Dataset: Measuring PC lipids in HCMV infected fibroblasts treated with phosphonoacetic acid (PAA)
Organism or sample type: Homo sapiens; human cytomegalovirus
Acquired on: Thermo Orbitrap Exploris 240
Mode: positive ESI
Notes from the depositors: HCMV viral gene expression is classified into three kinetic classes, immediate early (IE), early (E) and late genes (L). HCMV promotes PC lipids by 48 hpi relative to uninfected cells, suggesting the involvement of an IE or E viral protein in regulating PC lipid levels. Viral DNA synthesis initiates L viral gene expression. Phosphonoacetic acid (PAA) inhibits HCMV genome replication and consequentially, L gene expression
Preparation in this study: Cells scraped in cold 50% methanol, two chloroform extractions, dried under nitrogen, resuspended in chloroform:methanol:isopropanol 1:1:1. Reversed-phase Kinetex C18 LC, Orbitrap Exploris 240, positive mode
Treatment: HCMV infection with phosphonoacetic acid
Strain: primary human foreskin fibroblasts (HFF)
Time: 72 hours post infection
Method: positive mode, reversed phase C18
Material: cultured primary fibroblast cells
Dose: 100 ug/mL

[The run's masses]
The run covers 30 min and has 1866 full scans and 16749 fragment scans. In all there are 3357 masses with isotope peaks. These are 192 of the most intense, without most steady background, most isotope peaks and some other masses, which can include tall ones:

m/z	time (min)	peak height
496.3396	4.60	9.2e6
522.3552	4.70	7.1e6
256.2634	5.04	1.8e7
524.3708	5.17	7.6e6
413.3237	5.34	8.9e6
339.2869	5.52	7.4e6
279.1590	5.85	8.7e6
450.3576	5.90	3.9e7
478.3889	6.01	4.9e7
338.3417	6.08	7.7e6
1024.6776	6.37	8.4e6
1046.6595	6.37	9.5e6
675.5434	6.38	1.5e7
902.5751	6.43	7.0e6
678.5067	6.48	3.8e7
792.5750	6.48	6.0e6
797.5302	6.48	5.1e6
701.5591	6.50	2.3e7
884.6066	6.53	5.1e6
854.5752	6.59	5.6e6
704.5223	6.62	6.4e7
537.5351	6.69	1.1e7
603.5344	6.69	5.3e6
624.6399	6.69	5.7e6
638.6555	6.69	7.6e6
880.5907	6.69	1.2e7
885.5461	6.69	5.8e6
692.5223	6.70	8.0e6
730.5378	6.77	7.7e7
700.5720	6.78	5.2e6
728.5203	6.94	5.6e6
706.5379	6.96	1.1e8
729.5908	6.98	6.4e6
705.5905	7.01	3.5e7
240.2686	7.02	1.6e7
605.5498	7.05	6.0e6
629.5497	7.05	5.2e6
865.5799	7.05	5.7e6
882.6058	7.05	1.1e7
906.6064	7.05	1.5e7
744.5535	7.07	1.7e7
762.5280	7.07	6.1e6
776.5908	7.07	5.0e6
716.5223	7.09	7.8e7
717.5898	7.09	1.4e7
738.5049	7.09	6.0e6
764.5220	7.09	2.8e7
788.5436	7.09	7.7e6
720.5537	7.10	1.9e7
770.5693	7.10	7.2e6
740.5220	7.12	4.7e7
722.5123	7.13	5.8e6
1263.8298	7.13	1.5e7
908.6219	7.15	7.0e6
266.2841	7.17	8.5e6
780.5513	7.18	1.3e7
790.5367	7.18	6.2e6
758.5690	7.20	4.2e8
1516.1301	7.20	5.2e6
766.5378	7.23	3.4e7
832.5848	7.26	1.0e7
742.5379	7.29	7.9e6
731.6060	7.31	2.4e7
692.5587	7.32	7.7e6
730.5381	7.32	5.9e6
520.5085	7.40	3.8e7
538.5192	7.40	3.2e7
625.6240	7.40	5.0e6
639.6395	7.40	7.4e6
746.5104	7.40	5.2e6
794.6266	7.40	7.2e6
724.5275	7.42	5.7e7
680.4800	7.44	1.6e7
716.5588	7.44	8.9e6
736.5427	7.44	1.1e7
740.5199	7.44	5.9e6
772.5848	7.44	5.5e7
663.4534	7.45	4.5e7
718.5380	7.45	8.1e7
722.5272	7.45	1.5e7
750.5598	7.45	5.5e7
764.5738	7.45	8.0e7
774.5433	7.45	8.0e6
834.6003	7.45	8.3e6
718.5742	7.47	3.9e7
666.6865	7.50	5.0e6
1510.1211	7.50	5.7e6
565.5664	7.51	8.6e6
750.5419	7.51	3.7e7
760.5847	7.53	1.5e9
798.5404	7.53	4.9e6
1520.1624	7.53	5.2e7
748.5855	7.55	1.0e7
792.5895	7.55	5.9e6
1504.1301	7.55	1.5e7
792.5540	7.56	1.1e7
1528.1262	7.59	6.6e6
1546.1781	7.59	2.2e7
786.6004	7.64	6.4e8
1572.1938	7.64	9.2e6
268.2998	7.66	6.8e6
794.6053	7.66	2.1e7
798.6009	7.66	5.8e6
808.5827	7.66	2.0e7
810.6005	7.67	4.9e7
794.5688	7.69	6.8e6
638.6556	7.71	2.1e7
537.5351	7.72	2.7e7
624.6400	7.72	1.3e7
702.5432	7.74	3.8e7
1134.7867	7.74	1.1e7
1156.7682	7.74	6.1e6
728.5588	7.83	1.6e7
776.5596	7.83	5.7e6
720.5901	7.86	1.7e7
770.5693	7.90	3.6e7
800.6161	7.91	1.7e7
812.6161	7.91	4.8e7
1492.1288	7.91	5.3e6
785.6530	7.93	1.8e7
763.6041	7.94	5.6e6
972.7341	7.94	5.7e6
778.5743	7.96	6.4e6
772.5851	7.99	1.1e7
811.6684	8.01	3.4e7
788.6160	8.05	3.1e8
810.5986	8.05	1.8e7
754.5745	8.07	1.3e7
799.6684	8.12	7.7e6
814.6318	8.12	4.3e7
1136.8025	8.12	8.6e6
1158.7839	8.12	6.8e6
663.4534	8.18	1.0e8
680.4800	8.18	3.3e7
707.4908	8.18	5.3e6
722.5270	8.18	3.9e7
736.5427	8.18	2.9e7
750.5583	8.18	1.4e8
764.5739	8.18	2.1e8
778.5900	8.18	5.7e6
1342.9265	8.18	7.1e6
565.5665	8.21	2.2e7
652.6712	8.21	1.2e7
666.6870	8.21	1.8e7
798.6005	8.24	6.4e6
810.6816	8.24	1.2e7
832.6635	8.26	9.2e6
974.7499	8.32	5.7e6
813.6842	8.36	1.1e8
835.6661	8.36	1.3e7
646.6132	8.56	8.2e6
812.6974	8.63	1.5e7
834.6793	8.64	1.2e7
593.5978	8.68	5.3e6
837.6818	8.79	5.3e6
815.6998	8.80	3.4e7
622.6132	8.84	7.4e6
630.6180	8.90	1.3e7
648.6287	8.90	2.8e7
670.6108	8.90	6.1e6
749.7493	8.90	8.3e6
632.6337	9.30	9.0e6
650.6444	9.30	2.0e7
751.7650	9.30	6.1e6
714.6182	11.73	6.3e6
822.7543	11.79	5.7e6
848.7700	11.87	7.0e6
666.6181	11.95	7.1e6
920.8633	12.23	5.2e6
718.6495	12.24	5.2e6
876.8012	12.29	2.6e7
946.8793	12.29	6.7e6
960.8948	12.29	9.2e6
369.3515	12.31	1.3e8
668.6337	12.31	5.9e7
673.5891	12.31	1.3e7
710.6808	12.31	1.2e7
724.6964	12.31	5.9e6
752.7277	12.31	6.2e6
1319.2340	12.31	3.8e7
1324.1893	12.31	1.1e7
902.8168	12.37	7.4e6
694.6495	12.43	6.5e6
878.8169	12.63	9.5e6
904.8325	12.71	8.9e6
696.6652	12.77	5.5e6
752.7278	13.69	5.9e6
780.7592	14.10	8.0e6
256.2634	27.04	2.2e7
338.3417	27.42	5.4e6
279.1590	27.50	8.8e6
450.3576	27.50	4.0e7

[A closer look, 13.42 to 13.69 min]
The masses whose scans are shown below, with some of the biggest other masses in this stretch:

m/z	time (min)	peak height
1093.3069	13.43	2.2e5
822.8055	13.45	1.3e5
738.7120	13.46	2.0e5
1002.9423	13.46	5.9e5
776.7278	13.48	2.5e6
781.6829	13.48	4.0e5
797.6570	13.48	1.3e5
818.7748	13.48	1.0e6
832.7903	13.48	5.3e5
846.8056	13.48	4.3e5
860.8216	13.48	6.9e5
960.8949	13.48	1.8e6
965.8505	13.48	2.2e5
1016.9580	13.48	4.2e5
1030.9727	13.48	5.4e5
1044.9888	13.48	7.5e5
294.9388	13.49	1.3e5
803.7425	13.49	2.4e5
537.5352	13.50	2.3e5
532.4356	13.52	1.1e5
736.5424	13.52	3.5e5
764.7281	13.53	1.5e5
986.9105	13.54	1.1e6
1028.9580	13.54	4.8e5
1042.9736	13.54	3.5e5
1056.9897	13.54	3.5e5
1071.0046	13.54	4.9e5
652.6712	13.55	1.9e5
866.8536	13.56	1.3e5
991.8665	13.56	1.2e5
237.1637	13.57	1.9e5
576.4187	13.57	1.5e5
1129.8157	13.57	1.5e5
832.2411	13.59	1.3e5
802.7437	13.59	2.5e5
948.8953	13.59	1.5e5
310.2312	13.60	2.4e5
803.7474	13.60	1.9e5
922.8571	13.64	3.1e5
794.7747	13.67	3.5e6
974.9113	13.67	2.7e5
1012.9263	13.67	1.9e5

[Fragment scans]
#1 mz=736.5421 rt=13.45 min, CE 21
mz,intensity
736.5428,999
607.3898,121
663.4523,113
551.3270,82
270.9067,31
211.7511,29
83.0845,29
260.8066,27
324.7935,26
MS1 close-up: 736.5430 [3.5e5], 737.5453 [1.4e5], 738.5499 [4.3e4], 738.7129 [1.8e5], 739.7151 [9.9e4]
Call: Best ion formula, uncertain: C51H71NNaO+. (p = 0.53).
Annotated peaks:
  736.5428 = C51H71NNaO+ (precursor)
  663.4523 = C47H60NaO+ (C4H11N lost)
  607.3898 = C43H52NaO+ (C8H19N lost)
  551.3270 = C39H44NaO+ (C12H27N lost)

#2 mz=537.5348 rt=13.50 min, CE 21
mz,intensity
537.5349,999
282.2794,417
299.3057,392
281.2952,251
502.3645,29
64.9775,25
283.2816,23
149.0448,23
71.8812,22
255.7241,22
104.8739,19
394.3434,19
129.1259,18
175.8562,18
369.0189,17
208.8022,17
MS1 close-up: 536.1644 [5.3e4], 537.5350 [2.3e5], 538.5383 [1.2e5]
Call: [M+H]+ of C34H68N2O2; probably N-[2-(hexadecanoylamino)ethyl]hexadecanamide, CCCCCCCCCCCCCCCC(=O)NCCNC(=O)CCCCCCCCCCCCCCC or a near isomer. (p = 0.70). Likely class: Fatty Acyls.
Annotated peaks:
  537.5349 = C34H69N2O2+ (precursor)
  299.3057 = C18H39N2O+
  282.2794 = C18H36NO+
  281.2952 = C18H37N2+

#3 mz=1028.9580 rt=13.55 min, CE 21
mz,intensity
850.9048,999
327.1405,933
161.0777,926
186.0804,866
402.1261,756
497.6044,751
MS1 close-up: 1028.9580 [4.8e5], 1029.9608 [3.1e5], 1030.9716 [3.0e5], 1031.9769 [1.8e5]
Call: Best ion formula, uncertain: C66H126NO6+.

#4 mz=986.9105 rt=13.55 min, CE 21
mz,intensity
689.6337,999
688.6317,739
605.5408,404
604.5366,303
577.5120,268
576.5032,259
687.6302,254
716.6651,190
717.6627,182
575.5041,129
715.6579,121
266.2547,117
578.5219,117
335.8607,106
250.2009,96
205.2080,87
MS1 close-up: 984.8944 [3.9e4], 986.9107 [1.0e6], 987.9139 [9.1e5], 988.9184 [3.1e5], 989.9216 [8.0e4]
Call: triacylglycerol; TG 60:3; C63H116O6; [M+NH4]+.
Annotated peaks:
  717.6627 = C46H87NO4+•
  715.6579 = C47H87O4+
  687.6302 = C45H83O4+
  575.5041 = C37H67O4+
  250.2009 = C12H28NO4+

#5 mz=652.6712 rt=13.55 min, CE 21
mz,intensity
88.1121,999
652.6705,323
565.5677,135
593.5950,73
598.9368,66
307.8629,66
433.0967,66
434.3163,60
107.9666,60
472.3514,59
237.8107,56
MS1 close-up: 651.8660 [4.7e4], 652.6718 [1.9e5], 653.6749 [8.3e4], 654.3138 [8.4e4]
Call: Candidate ion formulas, none certain: C41H86N3O2+ 0.24. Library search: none.

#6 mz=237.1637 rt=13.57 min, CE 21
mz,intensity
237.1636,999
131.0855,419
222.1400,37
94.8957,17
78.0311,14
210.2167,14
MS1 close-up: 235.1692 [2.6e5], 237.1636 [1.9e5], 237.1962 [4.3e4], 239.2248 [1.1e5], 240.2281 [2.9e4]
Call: The ion is C18H21+. (p = 0.93).
Annotated peaks:
  237.1636 = C18H21+ (precursor)
  131.0855 = C10H11+ (C8H10 lost)

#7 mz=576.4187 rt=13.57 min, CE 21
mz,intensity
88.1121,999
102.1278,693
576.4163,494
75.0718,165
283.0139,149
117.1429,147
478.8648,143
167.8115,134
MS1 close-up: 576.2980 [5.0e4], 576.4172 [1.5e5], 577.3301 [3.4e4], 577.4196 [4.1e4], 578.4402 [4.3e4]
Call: No formula scored well. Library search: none.

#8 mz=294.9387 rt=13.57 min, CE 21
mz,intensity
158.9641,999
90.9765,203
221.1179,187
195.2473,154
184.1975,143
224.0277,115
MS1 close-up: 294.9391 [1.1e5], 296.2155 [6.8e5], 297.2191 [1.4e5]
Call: Likely salt cluster ion. (p = 0.96)

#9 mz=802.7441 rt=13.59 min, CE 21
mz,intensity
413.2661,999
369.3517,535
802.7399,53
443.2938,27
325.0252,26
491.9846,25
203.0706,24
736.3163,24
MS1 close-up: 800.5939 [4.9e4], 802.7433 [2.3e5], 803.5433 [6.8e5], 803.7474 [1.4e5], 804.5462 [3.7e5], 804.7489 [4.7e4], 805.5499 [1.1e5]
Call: Best ion formula, uncertain: C55H96NO2+. A better scan would help confirm this. Much of the strong signal is not assigned to this ion.

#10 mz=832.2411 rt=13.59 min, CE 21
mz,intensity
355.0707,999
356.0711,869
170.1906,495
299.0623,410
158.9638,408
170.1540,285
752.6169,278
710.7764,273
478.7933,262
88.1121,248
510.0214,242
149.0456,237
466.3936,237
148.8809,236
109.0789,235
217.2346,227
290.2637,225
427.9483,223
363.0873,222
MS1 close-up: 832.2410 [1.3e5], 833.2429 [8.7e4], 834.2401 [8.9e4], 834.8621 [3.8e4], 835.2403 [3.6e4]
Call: Likely siloxane background ion. A better scan would help confirm this. (p = 0.93)

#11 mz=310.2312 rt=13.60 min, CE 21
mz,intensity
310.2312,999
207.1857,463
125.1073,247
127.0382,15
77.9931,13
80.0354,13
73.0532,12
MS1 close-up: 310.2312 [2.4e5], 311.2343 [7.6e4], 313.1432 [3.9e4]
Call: Tentatively N,N'-dicyclohexylthiomorpholine-4-carboximidamide, C1CCC(N=C(NC2CCCCC2)N2CCSCC2)CC1 (C17H31N3S, [M+H]+). A better scan would help confirm this. (p = 0.52).
Annotated peaks:
  310.2312 = C17H32N3S+ (precursor)
  207.1857 = C13H23N2+ (C4H9NS lost)
  125.1073 = C7H13N2+ (C10H19NS lost)
Candidates for C17H31N3S [M+H]+, with the chance of each:
  N,N'-dicyclohexylthiomorpholine-4-carboximidamide, C1CCC(N=C(NC2CCCCC2)N2CCSCC2)CC1 (0.52)
  not listed (0.48)

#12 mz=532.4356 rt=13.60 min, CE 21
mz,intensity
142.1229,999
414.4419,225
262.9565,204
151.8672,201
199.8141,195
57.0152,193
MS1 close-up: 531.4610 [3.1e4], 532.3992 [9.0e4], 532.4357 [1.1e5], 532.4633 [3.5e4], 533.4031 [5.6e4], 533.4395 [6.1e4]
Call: Candidate ion formulas, none certain: C33H58NO4+ 0.28. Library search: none. The spectrum may be mixed.

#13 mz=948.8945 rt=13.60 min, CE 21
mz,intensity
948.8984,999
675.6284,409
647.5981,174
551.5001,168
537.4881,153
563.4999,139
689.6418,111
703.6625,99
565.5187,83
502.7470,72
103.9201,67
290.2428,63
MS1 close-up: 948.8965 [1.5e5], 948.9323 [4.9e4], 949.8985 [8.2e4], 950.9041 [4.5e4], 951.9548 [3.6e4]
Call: Lipid: TG 57:1 (C60H114O6, [M+NH4]+).
Annotated peaks:
  948.8984 = C60H118NO6+ (precursor)
  675.6284 = C44H83O4+
  647.5981 = C42H79O4+
  565.5187 = C36H69O4+
  537.4881 = C34H65O4+

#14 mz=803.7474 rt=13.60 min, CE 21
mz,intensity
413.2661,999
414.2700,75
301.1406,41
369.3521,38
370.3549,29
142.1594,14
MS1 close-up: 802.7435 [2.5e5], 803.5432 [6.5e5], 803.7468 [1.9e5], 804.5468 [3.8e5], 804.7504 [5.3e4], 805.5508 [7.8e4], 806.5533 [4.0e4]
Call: Best ion formula, uncertain: C55H96NO2+. The selected precursor is its M+1 isotope peak. The spectrum may be mixed.

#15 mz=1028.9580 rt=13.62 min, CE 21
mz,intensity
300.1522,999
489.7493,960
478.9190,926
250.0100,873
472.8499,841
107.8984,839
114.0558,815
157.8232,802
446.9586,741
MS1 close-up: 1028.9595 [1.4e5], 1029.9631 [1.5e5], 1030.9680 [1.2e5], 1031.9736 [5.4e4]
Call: Best ion formula, uncertain: C66H126NO6+. Much of the strong signal is not assigned to this ion.

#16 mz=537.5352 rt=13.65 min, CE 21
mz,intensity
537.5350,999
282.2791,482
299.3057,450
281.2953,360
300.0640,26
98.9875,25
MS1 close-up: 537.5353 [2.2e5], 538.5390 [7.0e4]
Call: The ion is C34H69N2O2+. (p = 1.00). Likely class: Fatty Acyls.
Annotated peaks:
  537.5350 = C34H69N2O2+ (precursor)
  299.3057 = C18H39N2O+
  282.2791 = C18H36NO+
  281.2953 = C18H37N2+

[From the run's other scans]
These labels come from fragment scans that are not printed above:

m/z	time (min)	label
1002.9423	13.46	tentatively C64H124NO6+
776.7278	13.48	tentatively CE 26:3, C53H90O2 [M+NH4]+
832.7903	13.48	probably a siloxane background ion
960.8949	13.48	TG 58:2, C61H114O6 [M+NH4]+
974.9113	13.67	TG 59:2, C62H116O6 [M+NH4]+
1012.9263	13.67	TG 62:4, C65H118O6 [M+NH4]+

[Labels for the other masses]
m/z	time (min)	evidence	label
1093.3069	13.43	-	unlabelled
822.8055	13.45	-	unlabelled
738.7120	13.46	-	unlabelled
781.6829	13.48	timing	probably [M+Na]+ of the molecule that gives 776.7278 (tentatively CE 26:3)
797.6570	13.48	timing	probably [M+K]+ of the molecule that gives 776.7278 (tentatively CE 26:3)
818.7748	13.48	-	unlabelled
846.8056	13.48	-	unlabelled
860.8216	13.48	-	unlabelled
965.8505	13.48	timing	probably [M+Na]+ of the molecule that gives 960.8949 (TG 58:2)
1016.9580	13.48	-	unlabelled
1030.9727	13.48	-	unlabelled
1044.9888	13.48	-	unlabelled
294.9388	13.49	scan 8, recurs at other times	probably a salt cluster ion (perhaps background, or a peak's tail)
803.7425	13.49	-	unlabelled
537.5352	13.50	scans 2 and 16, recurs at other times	likely N-[2-(hexadecanoylamino)ethyl]hexadecanamide or an isomer, C34H68N2O2 [M+H]+, usually a lab contaminant (perhaps background, or a peak's tail)
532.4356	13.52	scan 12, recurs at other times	unlabelled (perhaps background, or a peak's tail)
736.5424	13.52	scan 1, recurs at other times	tentatively C51H71NNaO+ (perhaps background, or a peak's tail)
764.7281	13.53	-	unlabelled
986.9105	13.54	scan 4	TG 60:3, C63H116O6 [M+NH4]+
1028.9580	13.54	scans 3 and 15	tentatively C66H126NO6+
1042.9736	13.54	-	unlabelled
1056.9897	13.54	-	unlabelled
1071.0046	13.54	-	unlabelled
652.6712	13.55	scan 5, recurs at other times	unlabelled (perhaps background, or a peak's tail)
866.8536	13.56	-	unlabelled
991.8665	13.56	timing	probably [M+Na]+ of the molecule that gives 986.9105 (TG 60:3)
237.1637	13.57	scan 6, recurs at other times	C18H21+ (perhaps background, or a peak's tail)
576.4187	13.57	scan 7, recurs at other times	unlabelled (perhaps background, or a peak's tail)
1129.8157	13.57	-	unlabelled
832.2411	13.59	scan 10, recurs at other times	probably a siloxane background ion (perhaps background, or a peak's tail)
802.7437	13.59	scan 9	tentatively C55H96NO2+ (the spectrum may be mixed)
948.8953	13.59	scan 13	TG 57:1, C60H114O6 [M+NH4]+
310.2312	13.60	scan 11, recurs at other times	tentatively N,N'-dicyclohexylthiomorpholine-4-carboximidamide, C17H31N3S [M+H]+ (perhaps background, or a peak's tail)
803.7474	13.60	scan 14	perhaps an isotope peak of C55H96NO2+
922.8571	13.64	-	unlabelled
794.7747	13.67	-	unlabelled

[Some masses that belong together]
- At 13.48 min, 2 masses probably come from one molecule, TG 58:2 (C61H114O6): 960.8949 [M+NH4]+ and 965.8505 [M+Na]+.
- At 13.48 min, 3 masses probably come from one molecule, tentatively CE 26:3 (C53H90O2): 776.7278 [M+NH4]+, 781.6829 [M+Na]+ and 797.6570 [M+K]+.
- At 13.54 min, 2 masses probably come from one molecule, TG 60:3 (C63H116O6): 986.9105 [M+NH4]+ and 991.8665 [M+Na]+.